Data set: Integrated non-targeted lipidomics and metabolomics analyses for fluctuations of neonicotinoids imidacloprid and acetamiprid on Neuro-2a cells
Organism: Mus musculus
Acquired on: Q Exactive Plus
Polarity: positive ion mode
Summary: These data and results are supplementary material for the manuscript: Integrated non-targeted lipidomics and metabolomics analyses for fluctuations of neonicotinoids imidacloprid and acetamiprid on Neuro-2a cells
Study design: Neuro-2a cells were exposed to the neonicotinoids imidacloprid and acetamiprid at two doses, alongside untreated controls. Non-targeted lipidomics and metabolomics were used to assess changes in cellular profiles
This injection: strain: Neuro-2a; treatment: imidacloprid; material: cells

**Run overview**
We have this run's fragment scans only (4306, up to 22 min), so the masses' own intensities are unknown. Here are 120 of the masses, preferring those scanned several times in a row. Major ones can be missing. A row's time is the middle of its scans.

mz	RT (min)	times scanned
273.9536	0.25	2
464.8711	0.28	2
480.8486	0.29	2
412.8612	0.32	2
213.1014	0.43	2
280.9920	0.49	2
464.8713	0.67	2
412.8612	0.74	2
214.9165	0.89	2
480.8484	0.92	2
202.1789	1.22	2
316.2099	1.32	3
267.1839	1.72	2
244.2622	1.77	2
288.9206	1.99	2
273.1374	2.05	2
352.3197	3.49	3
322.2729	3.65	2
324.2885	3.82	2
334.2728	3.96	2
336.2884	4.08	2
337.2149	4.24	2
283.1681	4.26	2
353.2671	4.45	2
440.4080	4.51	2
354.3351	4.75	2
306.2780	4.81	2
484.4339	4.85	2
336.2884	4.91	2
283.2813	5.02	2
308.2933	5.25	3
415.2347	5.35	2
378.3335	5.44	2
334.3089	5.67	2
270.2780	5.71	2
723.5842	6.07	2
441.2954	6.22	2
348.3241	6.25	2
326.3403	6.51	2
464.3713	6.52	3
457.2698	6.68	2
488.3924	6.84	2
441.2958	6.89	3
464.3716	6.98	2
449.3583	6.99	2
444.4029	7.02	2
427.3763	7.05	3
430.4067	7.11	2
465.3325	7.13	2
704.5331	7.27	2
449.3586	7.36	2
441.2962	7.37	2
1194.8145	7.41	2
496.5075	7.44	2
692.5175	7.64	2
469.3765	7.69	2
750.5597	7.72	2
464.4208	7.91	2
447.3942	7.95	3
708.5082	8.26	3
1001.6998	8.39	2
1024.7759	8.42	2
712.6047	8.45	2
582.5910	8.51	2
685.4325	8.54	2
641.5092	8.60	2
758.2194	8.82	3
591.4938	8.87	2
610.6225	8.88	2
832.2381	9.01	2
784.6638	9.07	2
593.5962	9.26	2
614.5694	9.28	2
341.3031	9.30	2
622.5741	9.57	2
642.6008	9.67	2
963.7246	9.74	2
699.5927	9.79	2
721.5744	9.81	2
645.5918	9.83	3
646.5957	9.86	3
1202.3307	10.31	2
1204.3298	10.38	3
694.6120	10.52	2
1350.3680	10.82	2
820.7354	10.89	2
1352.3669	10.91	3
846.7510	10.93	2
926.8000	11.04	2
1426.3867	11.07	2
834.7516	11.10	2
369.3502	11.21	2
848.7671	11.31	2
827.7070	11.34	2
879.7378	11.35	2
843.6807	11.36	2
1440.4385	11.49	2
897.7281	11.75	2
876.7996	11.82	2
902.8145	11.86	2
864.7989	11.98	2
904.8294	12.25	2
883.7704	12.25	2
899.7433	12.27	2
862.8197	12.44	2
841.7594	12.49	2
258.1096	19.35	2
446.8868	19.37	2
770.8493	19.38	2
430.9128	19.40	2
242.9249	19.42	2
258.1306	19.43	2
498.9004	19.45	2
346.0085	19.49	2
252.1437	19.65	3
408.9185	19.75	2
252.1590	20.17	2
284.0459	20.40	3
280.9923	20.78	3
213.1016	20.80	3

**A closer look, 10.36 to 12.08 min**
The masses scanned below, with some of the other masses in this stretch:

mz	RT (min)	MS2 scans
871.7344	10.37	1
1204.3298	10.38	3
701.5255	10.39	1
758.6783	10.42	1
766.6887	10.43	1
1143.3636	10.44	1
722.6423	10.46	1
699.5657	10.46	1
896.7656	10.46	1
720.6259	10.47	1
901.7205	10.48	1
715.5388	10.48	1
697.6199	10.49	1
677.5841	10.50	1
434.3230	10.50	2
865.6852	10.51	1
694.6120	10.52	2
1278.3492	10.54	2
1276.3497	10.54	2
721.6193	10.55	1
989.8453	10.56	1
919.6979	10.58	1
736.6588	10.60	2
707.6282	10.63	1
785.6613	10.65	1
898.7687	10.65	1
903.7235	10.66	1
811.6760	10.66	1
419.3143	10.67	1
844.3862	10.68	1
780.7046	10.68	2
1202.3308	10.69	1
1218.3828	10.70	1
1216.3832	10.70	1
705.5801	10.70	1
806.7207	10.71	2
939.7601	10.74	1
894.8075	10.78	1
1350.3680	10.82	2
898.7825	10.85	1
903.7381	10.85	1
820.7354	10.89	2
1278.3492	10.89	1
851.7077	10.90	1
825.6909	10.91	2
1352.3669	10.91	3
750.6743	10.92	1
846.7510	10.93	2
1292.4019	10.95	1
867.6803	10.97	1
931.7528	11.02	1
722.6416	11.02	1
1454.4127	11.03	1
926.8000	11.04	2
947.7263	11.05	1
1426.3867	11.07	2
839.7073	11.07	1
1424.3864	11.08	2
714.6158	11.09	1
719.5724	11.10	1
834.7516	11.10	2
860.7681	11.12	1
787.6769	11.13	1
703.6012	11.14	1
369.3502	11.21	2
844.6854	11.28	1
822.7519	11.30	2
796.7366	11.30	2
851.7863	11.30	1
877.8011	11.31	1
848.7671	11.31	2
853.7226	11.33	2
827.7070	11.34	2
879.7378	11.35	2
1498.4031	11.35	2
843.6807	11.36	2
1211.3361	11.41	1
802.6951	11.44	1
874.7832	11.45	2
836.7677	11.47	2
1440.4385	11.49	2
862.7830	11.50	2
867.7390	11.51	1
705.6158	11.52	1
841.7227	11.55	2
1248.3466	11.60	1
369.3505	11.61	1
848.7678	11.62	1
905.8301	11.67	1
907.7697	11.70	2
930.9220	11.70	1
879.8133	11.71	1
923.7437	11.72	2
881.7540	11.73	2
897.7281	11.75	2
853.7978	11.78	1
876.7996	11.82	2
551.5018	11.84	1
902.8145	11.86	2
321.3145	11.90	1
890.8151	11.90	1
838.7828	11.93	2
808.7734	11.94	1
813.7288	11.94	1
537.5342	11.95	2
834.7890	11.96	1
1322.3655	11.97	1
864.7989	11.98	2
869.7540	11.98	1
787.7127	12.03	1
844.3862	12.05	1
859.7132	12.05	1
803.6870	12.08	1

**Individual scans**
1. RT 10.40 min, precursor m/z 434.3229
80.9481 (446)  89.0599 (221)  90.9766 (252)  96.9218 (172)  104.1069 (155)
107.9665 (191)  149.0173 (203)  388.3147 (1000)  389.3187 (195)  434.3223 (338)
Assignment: By mass alone: 104.1069 C5H14NO+, 89.0599 C4H9O2+. No confident formula. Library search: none.

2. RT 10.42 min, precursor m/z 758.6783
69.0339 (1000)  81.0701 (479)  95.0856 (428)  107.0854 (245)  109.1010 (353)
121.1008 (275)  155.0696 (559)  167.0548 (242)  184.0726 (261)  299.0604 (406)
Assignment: By mass alone: 109.1010 C8H13+, 107.0854 C8H11+, 95.0856 C7H11+, 81.0701 C6H9+, 69.0339 C4H5O+. No confident formula. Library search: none.

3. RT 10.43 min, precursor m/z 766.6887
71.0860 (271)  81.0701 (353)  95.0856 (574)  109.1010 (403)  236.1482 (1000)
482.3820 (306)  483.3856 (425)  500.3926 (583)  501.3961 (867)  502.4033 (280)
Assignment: Best ion formula, uncertain: C47H92NO6+. Confidence 0.57.
Assigned peaks:
m/z 500.3926 C28H54NO6+
m/z 482.3820 C28H52NO5+
m/z 236.1482 C10H22NO5+
m/z 109.1010 C8H13+
m/z 95.0856 C7H11+
m/z 81.0701 C6H9+
m/z 71.0860 C5H11+

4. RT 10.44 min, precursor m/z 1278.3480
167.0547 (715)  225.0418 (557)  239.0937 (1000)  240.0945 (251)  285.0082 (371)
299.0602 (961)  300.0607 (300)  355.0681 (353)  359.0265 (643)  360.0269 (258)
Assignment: Likely siloxane background ion. Confidence 0.95.

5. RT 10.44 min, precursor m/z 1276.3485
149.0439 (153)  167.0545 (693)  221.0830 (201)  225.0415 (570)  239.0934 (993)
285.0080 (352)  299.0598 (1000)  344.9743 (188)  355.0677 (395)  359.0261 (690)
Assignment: Likely siloxane background ion. Confidence 0.95.

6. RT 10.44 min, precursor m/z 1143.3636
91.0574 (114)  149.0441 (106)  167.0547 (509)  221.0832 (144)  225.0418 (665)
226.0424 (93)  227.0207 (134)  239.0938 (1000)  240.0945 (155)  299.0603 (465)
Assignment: Likely siloxane background ion. Confidence 0.95.

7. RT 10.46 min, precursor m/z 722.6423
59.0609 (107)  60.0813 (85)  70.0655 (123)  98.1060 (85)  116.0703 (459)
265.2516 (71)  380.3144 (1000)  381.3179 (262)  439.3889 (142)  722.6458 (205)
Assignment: By mass alone: 116.0703 C5H10NO2+, 70.0655 C4H8N+, 60.0813 C3H10N+, 59.0609 C2H7N2+. No confident formula. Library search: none.

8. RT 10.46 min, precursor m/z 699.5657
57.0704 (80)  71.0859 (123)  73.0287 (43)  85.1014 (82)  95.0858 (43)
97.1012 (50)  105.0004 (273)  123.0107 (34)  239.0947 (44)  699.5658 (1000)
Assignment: Best ion formula, uncertain: C46H76NaO3+. This ion alone may not settle the call. Confidence 0.68.
Assigned peaks:
m/z 699.5658 C46H76NaO3+ precursor
m/z 97.1012 C7H13+
m/z 95.0858 C7H11+
m/z 85.1014 C6H13+
m/z 73.0287 C3H5O2+
m/z 71.0859 C5H11+
m/z 57.0704 C4H9+

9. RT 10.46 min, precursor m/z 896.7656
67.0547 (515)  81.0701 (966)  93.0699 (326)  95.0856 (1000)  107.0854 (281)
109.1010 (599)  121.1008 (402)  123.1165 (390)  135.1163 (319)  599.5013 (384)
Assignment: triacylglycerol; TG 54:6; C57H98O6; [M+NH4]+.
Assigned peaks:
m/z 599.5013 C39H67O4+
m/z 135.1163 C10H15+
m/z 109.1010 C8H13+
m/z 107.0854 C8H11+
m/z 95.0856 C7H11+
m/z 93.0699 C7H9+
m/z 81.0701 C6H9+
m/z 67.0547 C5H7+

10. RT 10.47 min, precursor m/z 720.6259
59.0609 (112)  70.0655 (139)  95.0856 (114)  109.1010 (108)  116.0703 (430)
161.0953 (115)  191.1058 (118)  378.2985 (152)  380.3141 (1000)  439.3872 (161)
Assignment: Candidate ion formulas, none certain: C48H82NO3+ 0.72. Under C48H82NO3+: fragment formulas: 380.3141 C23H42NO3+, 378.2985 C23H40NO3+, 191.1058 C12H15O2+, 161.0953 C11H13O+, 109.1010 C8H13+, 95.0856 C7H11+. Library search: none.

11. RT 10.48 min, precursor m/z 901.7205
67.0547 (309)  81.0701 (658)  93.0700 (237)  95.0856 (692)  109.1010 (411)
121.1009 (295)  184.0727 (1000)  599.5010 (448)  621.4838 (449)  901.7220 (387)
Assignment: Comes out with scan 9, and together they fit one molecule, C57H98O6, as [M+NH4]+ there and [M+Na]+ here. From this scan alone: By mass alone: 109.1010 C8H13+, 95.0856 C7H11+, 93.0700 C7H9+, 81.0701 C6H9+, 67.0547 C5H7+. No confident formula. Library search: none.

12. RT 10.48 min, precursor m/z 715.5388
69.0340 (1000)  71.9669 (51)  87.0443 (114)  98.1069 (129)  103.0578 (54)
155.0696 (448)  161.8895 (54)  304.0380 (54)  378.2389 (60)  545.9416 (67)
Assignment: Best ion formula, uncertain: C46H76KO3+. This ion alone may not settle the call. Confidence 0.66.
Assigned peaks:
m/z 155.0696 C8H11O3+
m/z 87.0443 C4H7O2+
m/z 69.0340 C4H5O+

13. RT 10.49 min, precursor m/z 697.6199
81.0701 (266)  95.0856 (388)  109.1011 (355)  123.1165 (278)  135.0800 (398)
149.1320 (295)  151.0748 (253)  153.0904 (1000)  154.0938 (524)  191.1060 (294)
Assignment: By mass alone: 149.1320 C11H17+, 109.1011 C8H13+, 95.0856 C7H11+, 81.0701 C6H9+. No confident formula. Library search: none.

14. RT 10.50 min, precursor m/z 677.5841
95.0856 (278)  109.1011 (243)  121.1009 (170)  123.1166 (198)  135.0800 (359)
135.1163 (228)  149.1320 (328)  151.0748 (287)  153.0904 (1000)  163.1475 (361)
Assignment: C46H77O3+; most likely C46H76O3 as [M+H]+. No structure assigned. Confidence 0.71.
Chance of each structure for C46H76O3 [M+H]+:
0.14 CCCCCCCCCCCCCCCCCC(=O)Oc1cc2c(c(C)c1C)OC(C)(CCC=C(C)CCC=C(C)CCC=C(C)C)CC2 (in silico)
0.04 CC(C)=CCCC(C)=CCCC(C)=CCCC(=O)Oc1c(C)c(C)c2c(c1C)CCC(C)(CCCC(C)CCCC(C)CCCC(C)C)O2
0.82 something else
Assigned peaks:
m/z 163.1475 C12H19+
m/z 153.0904 C9H13O2+
m/z 151.0748 C9H11O2+
m/z 149.1320 C11H17+
m/z 135.1163 C10H15+
m/z 135.0800 C9H11O+
m/z 109.1011 C8H13+
m/z 95.0856 C7H11+

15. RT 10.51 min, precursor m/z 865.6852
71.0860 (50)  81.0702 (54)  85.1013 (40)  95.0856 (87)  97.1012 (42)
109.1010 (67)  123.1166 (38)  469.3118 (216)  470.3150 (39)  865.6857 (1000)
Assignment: Tentatively CCCCCCCCCCCCCCCCCC(=O)OCC1OC(OC2CCC3(C)C(=CCC4C3CCC3(C)C(C(C)CCC(CC)C(C)C)CCC43)C2)C(O)C(O)C1O or a related isomer (C53H94O7, [M+Na]+). Confidence 0.59.
Assigned peaks:
m/z 865.6857 C53H94NaO7+ precursor
m/z 109.1010 C8H13+
m/z 97.1012 C7H13+
m/z 95.0856 C7H11+
m/z 85.1013 C6H13+
m/z 81.0702 C6H9+
m/z 71.0860 C5H11+

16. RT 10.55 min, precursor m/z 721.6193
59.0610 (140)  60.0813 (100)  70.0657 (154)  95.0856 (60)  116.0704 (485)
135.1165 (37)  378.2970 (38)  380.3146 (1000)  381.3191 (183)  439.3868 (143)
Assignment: By mass alone: 116.0704 C5H10NO2+, 95.0856 C7H11+, 70.0657 C4H8N+, 60.0813 C3H10N+, 59.0610 C2H7N2+. No confident formula. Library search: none.

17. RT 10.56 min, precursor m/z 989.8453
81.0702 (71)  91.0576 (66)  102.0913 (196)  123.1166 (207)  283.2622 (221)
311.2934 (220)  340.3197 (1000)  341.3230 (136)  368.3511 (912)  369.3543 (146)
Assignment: By mass alone: 102.0913 C5H12NO+, 81.0702 C6H9+. No confident formula. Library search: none.

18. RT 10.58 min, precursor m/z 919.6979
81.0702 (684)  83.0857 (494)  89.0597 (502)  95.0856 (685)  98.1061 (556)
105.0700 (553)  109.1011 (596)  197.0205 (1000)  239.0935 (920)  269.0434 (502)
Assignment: C53H100KO9+; most likely C53H100O9 as [M+K]+. No structure assigned. This ion alone may not settle the call. Confidence 0.74.
Assigned peaks:
m/z 197.0205 C7H10KO4+
m/z 109.1011 C8H13+
m/z 105.0700 C8H9+
m/z 95.0856 C7H11+
m/z 83.0857 C6H11+
m/z 81.0702 C6H9+

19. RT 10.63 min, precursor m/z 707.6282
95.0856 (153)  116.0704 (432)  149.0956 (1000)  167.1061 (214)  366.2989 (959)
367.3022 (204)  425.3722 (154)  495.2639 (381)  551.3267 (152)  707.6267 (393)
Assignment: By mass alone: 116.0704 C5H10NO2+, 95.0856 C7H11+. Candidate ion formulas, none certain: C43H83N2O5+ 0.15. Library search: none.

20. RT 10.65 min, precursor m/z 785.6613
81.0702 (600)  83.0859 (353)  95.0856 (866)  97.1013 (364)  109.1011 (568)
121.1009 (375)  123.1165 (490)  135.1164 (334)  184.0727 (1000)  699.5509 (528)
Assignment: By mass alone: 135.1164 C10H15+, 109.1011 C8H13+, 97.1013 C7H13+, 95.0856 C7H11+, 83.0859 C6H11+, 81.0702 C6H9+. No confident formula. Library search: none.

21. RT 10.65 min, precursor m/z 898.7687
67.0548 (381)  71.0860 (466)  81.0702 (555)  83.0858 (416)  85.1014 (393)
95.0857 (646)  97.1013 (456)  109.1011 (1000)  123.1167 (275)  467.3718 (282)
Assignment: Elutes with scan 18, and the two masses fit one molecule, C53H100O9, as [M+K]+ there and [M+NH4]+ here. So this ion is probably C53H104NO9+.
Assigned peaks:
m/z 467.3718 C28H51O5+
m/z 109.1011 C8H13+
m/z 97.1013 C7H13+
m/z 95.0857 C7H11+
m/z 85.1014 C6H13+
m/z 83.0858 C6H11+
m/z 81.0702 C6H9+
m/z 71.0860 C5H11+
m/z 67.0548 C5H7+

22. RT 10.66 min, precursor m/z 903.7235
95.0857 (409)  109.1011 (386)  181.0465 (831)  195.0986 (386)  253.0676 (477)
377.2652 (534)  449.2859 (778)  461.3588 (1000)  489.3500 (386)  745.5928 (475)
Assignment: Elutes with scan 18, and together they fit one molecule, C53H100O9, as [M+K]+ there and [M+Na]+ here. Going by this scan only: By mass alone: 109.1011 C8H13+, 95.0857 C7H11+. No confident formula. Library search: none.

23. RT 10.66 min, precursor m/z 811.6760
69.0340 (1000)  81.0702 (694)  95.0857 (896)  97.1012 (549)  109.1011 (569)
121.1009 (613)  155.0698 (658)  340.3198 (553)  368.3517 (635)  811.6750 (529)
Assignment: Best ion formula, uncertain: C50H92NaO6+.
Assigned peaks:
m/z 811.6750 C50H92NaO6+ precursor
m/z 155.0698 C8H11O3+
m/z 109.1011 C8H13+
m/z 97.1012 C7H13+
m/z 95.0857 C7H11+
m/z 81.0702 C6H9+
m/z 69.0340 C4H5O+

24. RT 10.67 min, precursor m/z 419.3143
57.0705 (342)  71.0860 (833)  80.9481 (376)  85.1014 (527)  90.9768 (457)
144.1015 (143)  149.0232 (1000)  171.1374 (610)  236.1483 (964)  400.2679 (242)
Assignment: By mass alone: 85.1014 C6H13+, 71.0860 C5H11+, 57.0705 C4H9+. No confident formula. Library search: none.

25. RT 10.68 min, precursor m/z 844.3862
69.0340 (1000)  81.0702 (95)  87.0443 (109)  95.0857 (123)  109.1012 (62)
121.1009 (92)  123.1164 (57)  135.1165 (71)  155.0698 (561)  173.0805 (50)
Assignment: By mass alone: 135.1165 C10H15+, 109.1012 C8H13+, 95.0857 C7H11+, 87.0443 C4H7O2+, 81.0702 C6H9+, 69.0340 C4H5O+. No confident formula. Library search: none.

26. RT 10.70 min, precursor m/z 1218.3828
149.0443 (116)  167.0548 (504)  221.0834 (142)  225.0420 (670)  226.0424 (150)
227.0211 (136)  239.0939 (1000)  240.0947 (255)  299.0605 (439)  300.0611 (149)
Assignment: Likely siloxane background ion. Confidence 0.95.

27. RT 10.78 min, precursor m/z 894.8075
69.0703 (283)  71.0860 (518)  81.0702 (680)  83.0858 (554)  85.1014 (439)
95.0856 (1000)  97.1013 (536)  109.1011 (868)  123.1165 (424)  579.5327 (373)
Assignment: By mass alone: 109.1011 C8H13+, 97.1013 C7H13+, 95.0856 C7H11+, 85.1014 C6H13+, 83.0858 C6H11+, 81.0702 C6H9+, 71.0860 C5H11+, 69.0703 C5H9+. No confident formula. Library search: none.

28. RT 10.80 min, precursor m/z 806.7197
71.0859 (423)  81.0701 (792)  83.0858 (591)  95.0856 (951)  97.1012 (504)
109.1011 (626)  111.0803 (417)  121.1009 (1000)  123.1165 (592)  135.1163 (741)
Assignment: [M+NH4]+ of TG 47:2, C50H92O6 (rule-based lipid annotation). Only the total of carbons and double bonds is known.
Assigned peaks:
m/z 135.1163 C10H15+
m/z 111.0803 C7H11O+
m/z 109.1011 C8H13+
m/z 97.1012 C7H13+
m/z 95.0856 C7H11+
m/z 83.0858 C6H11+
m/z 81.0701 C6H9+
m/z 71.0859 C5H11+

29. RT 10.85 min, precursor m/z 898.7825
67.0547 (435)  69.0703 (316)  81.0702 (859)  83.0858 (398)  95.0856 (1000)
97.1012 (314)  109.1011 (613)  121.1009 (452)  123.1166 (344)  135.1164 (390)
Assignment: Lipid: TG 54:5 (C57H100O6, [M+NH4]+). Only the total of carbons and double bonds is known.
Assigned peaks:
m/z 135.1164 C10H15+
m/z 109.1011 C8H13+
m/z 97.1012 C7H13+
m/z 95.0856 C7H11+
m/z 83.0858 C6H11+
m/z 81.0702 C6H9+
m/z 69.0703 C5H9+
m/z 67.0547 C5H7+

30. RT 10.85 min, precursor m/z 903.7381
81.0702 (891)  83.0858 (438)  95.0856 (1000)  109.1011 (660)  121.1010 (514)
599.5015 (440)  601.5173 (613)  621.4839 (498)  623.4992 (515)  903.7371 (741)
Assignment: Elutes with scan 29, and the two masses fit one molecule, C57H100O6, as [M+NH4]+ there and [M+Na]+ here. That would make the ion C57H100NaO6+.
Assigned peaks:
m/z 903.7371 C57H100NaO6+ precursor
m/z 623.4992 C39H68NaO4+
m/z 109.1011 C8H13+
m/z 95.0856 C7H11+
m/z 83.0858 C6H11+
m/z 81.0702 C6H9+

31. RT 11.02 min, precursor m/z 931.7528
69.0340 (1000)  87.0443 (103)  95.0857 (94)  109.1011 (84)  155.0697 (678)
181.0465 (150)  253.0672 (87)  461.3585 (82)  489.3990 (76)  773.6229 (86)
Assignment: By mass alone: 109.1011 C8H13+, 95.0857 C7H11+, 87.0443 C4H7O2+, 69.0340 C4H5O+. No confident formula. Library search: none.

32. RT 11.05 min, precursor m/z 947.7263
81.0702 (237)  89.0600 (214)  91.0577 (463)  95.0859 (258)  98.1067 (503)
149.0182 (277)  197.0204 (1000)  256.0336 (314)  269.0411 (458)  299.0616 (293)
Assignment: By mass alone: 95.0859 C7H11+, 89.0600 C4H9O2+, 81.0702 C6H9+. No confident formula. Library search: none.

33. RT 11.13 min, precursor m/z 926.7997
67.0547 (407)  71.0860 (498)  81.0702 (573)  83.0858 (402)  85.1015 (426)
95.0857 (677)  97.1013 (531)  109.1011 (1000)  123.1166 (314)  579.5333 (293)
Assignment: Best ion formula, uncertain: C55H108NO9+. Confidence 0.59.
Assigned peaks:
m/z 579.5333 C37H71O4+
m/z 109.1011 C8H13+
m/z 97.1013 C7H13+
m/z 95.0857 C7H11+
m/z 85.1015 C6H13+
m/z 83.0858 C6H11+
m/z 81.0702 C6H9+
m/z 71.0860 C5H11+
m/z 67.0547 C5H7+

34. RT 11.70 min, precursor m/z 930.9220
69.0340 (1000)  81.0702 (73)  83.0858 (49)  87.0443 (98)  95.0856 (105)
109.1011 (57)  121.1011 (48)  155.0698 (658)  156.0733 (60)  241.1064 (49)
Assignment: By mass alone: 109.1011 C8H13+, 95.0856 C7H11+, 87.0443 C4H7O2+, 81.0702 C6H9+, 69.0340 C4H5O+. No confident formula. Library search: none.

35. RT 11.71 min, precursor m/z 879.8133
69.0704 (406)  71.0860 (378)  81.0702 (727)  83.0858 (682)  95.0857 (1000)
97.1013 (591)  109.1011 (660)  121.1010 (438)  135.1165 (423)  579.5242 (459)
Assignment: Ion formula C54H107N2O6+; adduct and structure open. This ion alone may not settle the call. Confidence 0.93.
Assigned peaks:
m/z 135.1165 C10H15+
m/z 109.1011 C8H13+
m/z 97.1013 C7H13+
m/z 95.0857 C7H11+
m/z 83.0858 C6H11+
m/z 81.0702 C6H9+
m/z 71.0860 C5H11+
m/z 69.0704 C5H9+

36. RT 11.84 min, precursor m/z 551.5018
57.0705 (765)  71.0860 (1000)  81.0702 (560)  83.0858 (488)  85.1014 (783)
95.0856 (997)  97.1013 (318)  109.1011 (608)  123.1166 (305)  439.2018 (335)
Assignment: Ion formula C35H67O4+; adduct and structure open. Confidence 1.00. Class: Glycerolipids.
Assigned peaks:
m/z 109.1011 C8H13+
m/z 97.1013 C7H13+
m/z 95.0856 C7H11+
m/z 85.1014 C6H13+
m/z 83.0858 C6H11+
m/z 81.0702 C6H9+
m/z 71.0860 C5H11+
m/z 57.0705 C4H9+

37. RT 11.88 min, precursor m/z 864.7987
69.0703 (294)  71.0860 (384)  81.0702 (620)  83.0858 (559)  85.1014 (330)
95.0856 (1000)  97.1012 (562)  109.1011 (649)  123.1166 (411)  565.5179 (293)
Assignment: triacylglycerol; TG 51:1; C54H102O6; [M+NH4]+. Only the total of carbons and double bonds is known.
Assigned peaks:
m/z 565.5179 C36H69O4+
m/z 109.1011 C8H13+
m/z 97.1012 C7H13+
m/z 95.0856 C7H11+
m/z 85.1014 C6H13+
m/z 83.0858 C6H11+
m/z 81.0702 C6H9+
m/z 71.0860 C5H11+
m/z 69.0703 C5H9+

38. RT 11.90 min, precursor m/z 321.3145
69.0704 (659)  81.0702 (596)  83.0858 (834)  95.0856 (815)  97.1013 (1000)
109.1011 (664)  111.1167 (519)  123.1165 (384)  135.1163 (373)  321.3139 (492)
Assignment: Ion formula C22H41O+; adduct and structure open. A better scan would help confirm this. Confidence 0.97.
Assigned peaks:
m/z 321.3139 C22H41O+ precursor
m/z 135.1163 C10H15+
m/z 111.1167 C8H15+
m/z 109.1011 C8H13+
m/z 97.1013 C7H13+
m/z 95.0856 C7H11+
m/z 83.0858 C6H11+
m/z 81.0702 C6H9+
m/z 69.0704 C5H9+

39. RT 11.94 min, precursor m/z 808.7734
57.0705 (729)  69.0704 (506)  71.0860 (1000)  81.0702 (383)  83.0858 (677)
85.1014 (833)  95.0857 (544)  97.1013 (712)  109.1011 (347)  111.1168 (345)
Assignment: C51H102NO5+; most likely C51H98O5 as [M+NH4]+. No structure assigned. Confidence 0.94. Class: Glycerolipids.
Assigned peaks:
m/z 111.1168 C8H15+
m/z 109.1011 C8H13+
m/z 97.1013 C7H13+
m/z 95.0857 C7H11+
m/z 85.1014 C6H13+
m/z 83.0858 C6H11+
m/z 81.0702 C6H9+
m/z 71.0860 C5H11+
m/z 69.0704 C5H9+
m/z 57.0705 C4H9+

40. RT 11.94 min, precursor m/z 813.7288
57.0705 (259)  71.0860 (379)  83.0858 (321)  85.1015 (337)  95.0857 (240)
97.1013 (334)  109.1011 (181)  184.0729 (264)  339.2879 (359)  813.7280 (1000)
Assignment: Appears at about the same time as scan 39, and the two masses fit one molecule, C51H98O5, as [M+NH4]+ there and [M+Na]+ here. Going by this scan only: By mass alone: 109.1011 C8H13+, 97.1013 C7H13+, 95.0857 C7H11+, 85.1015 C6H13+, 83.0858 C6H11+, 71.0860 C5H11+, 57.0705 C4H9+. No confident formula. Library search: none.

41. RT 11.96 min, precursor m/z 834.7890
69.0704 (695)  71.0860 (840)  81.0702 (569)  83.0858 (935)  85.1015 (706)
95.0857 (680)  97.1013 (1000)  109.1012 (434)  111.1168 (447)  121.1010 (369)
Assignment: C53H104NO5+; most likely C53H100O5 as [M+NH4]+. No structure assigned. Confidence 0.91. Class: Glycerolipids. A better scan would help confirm this.
Assigned peaks:
m/z 111.1168 C8H15+
m/z 109.1012 C8H13+
m/z 97.1013 C7H13+
m/z 95.0857 C7H11+
m/z 85.1015 C6H13+
m/z 83.0858 C6H11+
m/z 81.0702 C6H9+
m/z 71.0860 C5H11+
m/z 69.0704 C5H9+

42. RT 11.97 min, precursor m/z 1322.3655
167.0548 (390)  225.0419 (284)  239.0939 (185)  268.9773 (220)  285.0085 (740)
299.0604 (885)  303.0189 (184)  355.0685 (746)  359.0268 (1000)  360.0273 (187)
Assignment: Likely siloxane background ion. Confidence 0.95.

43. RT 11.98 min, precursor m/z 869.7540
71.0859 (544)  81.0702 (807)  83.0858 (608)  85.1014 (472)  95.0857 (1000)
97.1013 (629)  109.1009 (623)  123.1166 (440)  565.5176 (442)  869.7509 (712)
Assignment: Appears at about the same time as scan 37, and together they fit one molecule, C54H102O6, as [M+NH4]+ there and [M+Na]+ here. So this ion is probably C54H102NaO6+.
Assigned peaks:
m/z 869.7509 C54H102NaO6+ precursor
m/z 109.1009 C8H13+
m/z 97.1013 C7H13+
m/z 95.0857 C7H11+
m/z 85.1014 C6H13+
m/z 83.0858 C6H11+
m/z 81.0702 C6H9+
m/z 71.0859 C5H11+

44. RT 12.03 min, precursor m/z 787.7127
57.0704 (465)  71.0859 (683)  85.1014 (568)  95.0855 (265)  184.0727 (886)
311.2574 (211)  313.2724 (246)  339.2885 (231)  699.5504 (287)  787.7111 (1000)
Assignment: By mass alone: 95.0855 C7H11+, 85.1014 C6H13+, 71.0859 C5H11+, 57.0704 C4H9+. No confident formula. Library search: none.

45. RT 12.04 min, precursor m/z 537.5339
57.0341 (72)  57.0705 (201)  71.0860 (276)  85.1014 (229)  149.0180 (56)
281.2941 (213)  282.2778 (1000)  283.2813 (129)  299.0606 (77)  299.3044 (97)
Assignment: Tentatively N-[2-(hexadecanoylamino)ethyl]hexadecanamide, CCCCCCCCCCCCCCCC(=O)NCCNC(=O)CCCCCCCCCCCCCCC or a related isomer (C34H68N2O2, [M+H]+). Confidence 0.66. Class: Fatty Acyls.
Assigned peaks:
m/z 299.3044 C18H39N2O+
m/z 282.2778 C18H36NO+
m/z 281.2941 C18H37N2+
m/z 85.1014 C6H13+
m/z 71.0860 C5H11+
m/z 57.0705 C4H9+
m/z 57.0341 C3H5O+

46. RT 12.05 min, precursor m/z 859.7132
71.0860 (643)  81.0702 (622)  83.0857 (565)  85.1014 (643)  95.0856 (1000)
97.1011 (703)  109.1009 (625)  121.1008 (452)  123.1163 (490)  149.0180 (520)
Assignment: Best ion formula, uncertain: C52H100KO6+.
Assigned peaks:
m/z 109.1009 C8H13+
m/z 97.1011 C7H13+
m/z 95.0856 C7H11+
m/z 85.1014 C6H13+
m/z 83.0857 C6H11+
m/z 81.0702 C6H9+
m/z 71.0860 C5H11+

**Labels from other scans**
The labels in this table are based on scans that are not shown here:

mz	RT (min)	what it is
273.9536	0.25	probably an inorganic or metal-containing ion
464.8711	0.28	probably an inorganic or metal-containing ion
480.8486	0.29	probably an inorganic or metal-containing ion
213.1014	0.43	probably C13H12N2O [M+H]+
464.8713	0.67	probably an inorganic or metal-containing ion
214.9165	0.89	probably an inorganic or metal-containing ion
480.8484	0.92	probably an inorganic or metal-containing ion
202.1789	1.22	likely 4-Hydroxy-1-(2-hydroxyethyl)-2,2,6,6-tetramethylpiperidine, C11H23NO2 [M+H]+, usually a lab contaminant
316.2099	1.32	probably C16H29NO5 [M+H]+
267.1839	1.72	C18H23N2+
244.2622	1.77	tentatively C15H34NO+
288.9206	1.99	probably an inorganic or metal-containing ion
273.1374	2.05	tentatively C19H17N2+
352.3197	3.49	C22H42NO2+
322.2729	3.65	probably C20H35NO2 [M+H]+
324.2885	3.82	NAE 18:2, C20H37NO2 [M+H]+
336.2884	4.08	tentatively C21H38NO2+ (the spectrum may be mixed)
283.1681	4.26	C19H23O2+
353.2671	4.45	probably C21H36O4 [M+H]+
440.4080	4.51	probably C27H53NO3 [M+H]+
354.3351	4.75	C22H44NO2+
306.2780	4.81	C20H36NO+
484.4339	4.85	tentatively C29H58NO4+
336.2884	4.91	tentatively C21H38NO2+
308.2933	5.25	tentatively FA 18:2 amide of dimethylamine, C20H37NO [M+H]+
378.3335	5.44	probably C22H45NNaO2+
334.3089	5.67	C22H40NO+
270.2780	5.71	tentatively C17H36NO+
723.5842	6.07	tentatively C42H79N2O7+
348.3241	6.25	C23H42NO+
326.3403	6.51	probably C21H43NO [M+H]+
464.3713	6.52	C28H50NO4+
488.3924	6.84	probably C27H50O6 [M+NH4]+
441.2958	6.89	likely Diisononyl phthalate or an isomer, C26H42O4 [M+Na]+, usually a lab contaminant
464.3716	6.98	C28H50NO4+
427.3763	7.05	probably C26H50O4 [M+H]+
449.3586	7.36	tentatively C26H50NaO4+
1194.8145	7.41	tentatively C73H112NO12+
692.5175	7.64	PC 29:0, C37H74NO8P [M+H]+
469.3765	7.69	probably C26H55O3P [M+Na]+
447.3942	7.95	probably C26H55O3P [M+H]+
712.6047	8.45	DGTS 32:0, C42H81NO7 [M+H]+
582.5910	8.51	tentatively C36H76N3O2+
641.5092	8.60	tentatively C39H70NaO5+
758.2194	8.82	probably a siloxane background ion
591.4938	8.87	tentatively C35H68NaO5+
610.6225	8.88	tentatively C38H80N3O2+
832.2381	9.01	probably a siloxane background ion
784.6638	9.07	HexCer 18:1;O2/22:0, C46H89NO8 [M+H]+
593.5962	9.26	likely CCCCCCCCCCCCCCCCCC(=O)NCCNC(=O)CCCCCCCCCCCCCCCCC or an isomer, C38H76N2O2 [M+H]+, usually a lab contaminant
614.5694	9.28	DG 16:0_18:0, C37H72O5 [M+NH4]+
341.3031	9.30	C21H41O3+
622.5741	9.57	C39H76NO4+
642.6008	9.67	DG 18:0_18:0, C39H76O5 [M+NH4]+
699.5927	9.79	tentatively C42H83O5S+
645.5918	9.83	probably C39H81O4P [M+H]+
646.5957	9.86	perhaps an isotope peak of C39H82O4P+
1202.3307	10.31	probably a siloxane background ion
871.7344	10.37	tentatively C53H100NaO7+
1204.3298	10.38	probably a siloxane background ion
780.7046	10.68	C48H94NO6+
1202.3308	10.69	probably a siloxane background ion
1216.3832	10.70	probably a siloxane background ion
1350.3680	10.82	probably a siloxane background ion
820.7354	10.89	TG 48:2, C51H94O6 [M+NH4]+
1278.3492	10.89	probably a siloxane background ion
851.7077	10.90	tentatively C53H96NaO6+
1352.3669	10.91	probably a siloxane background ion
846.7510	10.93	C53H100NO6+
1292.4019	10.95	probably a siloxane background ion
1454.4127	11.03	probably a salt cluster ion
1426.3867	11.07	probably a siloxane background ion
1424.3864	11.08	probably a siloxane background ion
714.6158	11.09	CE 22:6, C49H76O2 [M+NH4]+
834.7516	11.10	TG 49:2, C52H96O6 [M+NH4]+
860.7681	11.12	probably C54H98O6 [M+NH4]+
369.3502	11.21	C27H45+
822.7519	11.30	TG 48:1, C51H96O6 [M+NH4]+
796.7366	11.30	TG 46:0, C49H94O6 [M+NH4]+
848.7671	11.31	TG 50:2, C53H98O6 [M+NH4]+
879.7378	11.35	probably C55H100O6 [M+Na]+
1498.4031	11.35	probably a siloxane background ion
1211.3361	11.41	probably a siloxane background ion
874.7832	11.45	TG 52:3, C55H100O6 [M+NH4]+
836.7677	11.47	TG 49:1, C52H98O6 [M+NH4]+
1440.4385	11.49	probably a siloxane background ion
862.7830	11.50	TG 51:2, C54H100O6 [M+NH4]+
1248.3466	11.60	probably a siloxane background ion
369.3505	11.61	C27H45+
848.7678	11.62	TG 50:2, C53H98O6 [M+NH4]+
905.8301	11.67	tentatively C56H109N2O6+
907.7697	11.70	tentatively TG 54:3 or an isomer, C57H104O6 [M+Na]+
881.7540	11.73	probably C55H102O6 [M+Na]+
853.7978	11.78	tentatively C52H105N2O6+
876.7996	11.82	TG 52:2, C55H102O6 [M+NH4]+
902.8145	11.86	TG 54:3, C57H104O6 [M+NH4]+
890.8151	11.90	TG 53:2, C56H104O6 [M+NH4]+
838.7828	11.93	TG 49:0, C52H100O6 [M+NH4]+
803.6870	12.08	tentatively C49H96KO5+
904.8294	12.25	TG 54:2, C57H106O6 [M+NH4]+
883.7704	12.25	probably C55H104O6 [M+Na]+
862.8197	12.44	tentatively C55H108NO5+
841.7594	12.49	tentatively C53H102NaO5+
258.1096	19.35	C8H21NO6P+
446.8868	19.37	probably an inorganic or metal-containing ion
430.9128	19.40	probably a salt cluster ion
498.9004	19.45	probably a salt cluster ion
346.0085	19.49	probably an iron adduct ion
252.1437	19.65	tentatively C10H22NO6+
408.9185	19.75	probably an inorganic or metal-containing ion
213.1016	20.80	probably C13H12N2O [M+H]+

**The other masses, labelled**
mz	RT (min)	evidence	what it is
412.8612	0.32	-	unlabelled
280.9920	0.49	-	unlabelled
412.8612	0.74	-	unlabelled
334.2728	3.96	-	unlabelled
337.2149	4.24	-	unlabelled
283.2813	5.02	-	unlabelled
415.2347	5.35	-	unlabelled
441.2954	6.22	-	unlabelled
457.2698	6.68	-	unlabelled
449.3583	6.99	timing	probably [M+Na]+ of the molecule that gives 427.3763 (C26H50O4)
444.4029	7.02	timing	probably [M+NH4]+ of the molecule that gives 427.3763 (C26H50O4)
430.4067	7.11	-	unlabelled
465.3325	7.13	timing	probably [M+K]+ of the molecule that gives 427.3763 (C26H50O4)
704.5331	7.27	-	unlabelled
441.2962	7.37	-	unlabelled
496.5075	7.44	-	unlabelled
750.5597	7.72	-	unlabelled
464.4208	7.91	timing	probably [M+NH4]+ of the molecule that gives 447.3942 (C26H55O3P)
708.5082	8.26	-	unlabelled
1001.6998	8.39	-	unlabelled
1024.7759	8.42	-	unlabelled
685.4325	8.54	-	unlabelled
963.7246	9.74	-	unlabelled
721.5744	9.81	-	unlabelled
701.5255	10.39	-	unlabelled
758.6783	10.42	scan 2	unlabelled
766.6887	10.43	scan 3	tentatively C47H92NO6+
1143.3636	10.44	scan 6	probably a siloxane background ion
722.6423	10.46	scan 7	unlabelled
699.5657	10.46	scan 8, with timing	probably [M+Na]+ of the molecule that gives 677.5841 (C46H76O3)
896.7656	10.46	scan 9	TG 54:6, C57H98O6 [M+NH4]+
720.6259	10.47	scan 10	unlabelled
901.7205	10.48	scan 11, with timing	probably [M+Na]+ of the molecule that gives 896.7656 (TG 54:6)
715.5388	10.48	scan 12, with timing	probably [M+K]+ of the molecule that gives 677.5841 (C46H76O3)
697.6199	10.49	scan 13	unlabelled
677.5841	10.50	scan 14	probably C46H76O3 [M+H]+
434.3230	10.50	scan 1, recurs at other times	unlabelled (perhaps background, or a peak's tail)
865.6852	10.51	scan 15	tentatively CCCCCCCCCCCCCCCCCC(=O)OCC1OC(OC2CCC3(C)C(=CCC4C3CCC3(C)C(C(C)CCC(CC)C(C)C)CCC43)C2)C(O)C(O)C1O or an isomer, C53H94O7 [M+Na]+
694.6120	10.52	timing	probably [M+NH4]+ of the molecule that gives 677.5841 (C46H76O3)
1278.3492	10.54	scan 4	probably a siloxane background ion
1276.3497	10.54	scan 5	probably a siloxane background ion
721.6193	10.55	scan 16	unlabelled
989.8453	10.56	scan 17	unlabelled
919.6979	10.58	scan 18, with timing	probably [M+K]+ of the molecule that gives 898.7687 (C53H100O9)
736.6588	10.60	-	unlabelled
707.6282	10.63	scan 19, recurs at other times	unlabelled (perhaps background, or a peak's tail)
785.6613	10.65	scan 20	unlabelled
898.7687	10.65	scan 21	probably C53H100O9 [M+NH4]+
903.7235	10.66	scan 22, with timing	probably [M+Na]+ of the molecule that gives 898.7687 (C53H100O9)
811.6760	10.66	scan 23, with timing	probably [M+Na]+ of the molecule that gives 806.7207 (TG 47:2)
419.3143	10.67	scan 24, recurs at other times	unlabelled (perhaps background, or a peak's tail)
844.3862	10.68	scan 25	unlabelled
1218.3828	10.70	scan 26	probably a siloxane background ion
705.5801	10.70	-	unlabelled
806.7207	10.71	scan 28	TG 47:2, C50H92O6 [M+NH4]+
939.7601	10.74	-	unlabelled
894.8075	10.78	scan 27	unlabelled
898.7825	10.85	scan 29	TG 54:5, C57H100O6 [M+NH4]+
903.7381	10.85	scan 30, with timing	probably [M+Na]+ of the molecule that gives 898.7825 (TG 54:5)
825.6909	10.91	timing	probably [M+Na]+ of the molecule that gives 820.7354 (TG 48:2)
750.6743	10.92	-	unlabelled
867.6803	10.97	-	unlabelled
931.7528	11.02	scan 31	unlabelled
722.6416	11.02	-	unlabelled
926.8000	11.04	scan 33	tentatively C55H108NO9+
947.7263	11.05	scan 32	unlabelled
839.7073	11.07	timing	probably [M+Na]+ of the molecule that gives 834.7516 (TG 49:2)
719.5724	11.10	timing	probably [M+Na]+ of the molecule that gives 714.6158 (CE 22:6)
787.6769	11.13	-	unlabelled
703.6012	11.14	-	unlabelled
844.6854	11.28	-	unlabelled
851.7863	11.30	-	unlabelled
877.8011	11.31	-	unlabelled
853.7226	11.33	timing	probably [M+Na]+ of the molecule that gives 848.7671 (TG 50:2)
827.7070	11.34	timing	probably [M+Na]+ of the molecule that gives 822.7519 (TG 48:1)
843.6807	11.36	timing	probably [M+K]+ of the molecule that gives 822.7519 (TG 48:1)
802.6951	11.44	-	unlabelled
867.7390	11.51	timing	probably [M+Na]+ of the molecule that gives 862.7830 (TG 51:2)
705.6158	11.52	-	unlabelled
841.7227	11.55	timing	probably [M+Na]+ of the molecule that gives 836.7677 (TG 49:1)
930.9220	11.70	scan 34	unlabelled
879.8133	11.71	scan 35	probably C54H107N2O6+
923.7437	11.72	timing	probably [M+K]+ of the molecule that gives 907.7697 (tentatively TG 54:3 or an isomer)
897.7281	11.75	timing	probably [M+K]+ of the molecule that gives 876.7996 (TG 52:2)
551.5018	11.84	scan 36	C35H67O4+
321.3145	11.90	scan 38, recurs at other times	probably C22H41O+ (perhaps background, or a peak's tail)
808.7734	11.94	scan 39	probably C51H98O5 [M+NH4]+
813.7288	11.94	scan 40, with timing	probably [M+Na]+ of the molecule that gives 808.7734 (C51H98O5)
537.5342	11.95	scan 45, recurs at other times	tentatively N-[2-(hexadecanoylamino)ethyl]hexadecanamide or an isomer, C34H68N2O2 [M+H]+, usually a lab contaminant (perhaps background, or a peak's tail)
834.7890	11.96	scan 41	probably C53H100O5 [M+NH4]+
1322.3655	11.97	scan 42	probably a siloxane background ion
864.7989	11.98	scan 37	TG 51:1, C54H102O6 [M+NH4]+
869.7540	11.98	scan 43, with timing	probably [M+Na]+ of the molecule that gives 864.7989 (TG 51:1)
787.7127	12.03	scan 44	unlabelled
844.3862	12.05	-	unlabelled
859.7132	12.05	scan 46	tentatively C52H100KO6+
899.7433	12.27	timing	probably [M+K]+ of the molecule that gives 883.7704 (C55H104O6)
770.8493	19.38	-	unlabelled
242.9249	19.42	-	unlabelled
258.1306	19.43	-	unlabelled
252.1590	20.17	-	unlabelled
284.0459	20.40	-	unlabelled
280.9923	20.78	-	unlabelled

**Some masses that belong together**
- At 7.05 min, 4 masses probably come from one molecule, C26H50O4: 427.3763 [M+H]+, 449.3583 [M+Na]+, 444.4029 [M+NH4]+ and 465.3325 [M+K]+.
- At 7.95 min, 2 masses probably come from one molecule, C26H55O3P: 447.3942 [M+H]+ and 464.4208 [M+NH4]+.
- At 10.46 min, 2 masses probably come from one molecule, TG 54:6 (C57H98O6): 896.7656 [M+NH4]+ and 901.7205 [M+Na]+.
- At 10.50 min, 4 masses probably come from one molecule, C46H76O3: 677.5841 [M+H]+, 699.5657 [M+Na]+, 694.6120 [M+NH4]+ and 715.5388 [M+K]+.
- At 10.65 min, 3 masses probably come from one molecule, C53H100O9: 898.7687 [M+NH4]+, 903.7235 [M+Na]+ and 919.6979 [M+K]+.
- At 10.71 min, 2 masses probably come from one molecule, TG 47:2 (C50H92O6): 806.7207 [M+NH4]+ and 811.6760 [M+Na]+.
- At 10.85 min, 2 masses probably come from one molecule, TG 54:5 (C57H100O6): 898.7825 [M+NH4]+ and 903.7381 [M+Na]+.
- At 10.89 min, 2 masses probably come from one molecule, TG 48:2 (C51H94O6): 820.7354 [M+NH4]+ and 825.6909 [M+Na]+.
- At 11.09 min, 2 masses probably come from one molecule, CE 22:6 (C49H76O2): 714.6158 [M+NH4]+ and 719.5724 [M+Na]+.
- At 11.10 min, 2 masses probably come from one molecule, TG 49:2 (C52H96O6): 834.7516 [M+NH4]+ and 839.7073 [M+Na]+.
- At 11.30 min, 3 masses probably come from one molecule, TG 48:1 (C51H96O6): 822.7519 [M+NH4]+, 827.7070 [M+Na]+ and 843.6807 [M+K]+.
- At 11.31 min, 2 masses probably come from one molecule, TG 50:2 (C53H98O6): 848.7671 [M+NH4]+ and 853.7226 [M+Na]+.
- At 11.47 min, 2 masses probably come from one molecule, TG 49:1 (C52H98O6): 836.7677 [M+NH4]+ and 841.7227 [M+Na]+.
- At 11.50 min, 2 masses probably come from one molecule, TG 51:2 (C54H100O6): 862.7830 [M+NH4]+ and 867.7390 [M+Na]+.
- At 11.70 min, 2 masses probably come from one molecule, tentatively TG 54:3 or an isomer (C57H104O6): 907.7697 [M+Na]+ and 923.7437 [M+K]+.
- At 11.82 min, 2 masses probably come from one molecule, TG 52:2 (C55H102O6): 876.7996 [M+NH4]+ and 897.7281 [M+K]+.
- At 11.94 min, 2 masses probably come from one molecule, C51H98O5: 808.7734 [M+NH4]+ and 813.7288 [M+Na]+.
- At 11.98 min, 2 masses probably come from one molecule, TG 51:1 (C54H102O6): 864.7989 [M+NH4]+ and 869.7540 [M+Na]+.
- At 12.25 min, 2 masses probably come from one molecule, C55H104O6: 883.7704 [M+Na]+ and 899.7433 [M+K]+.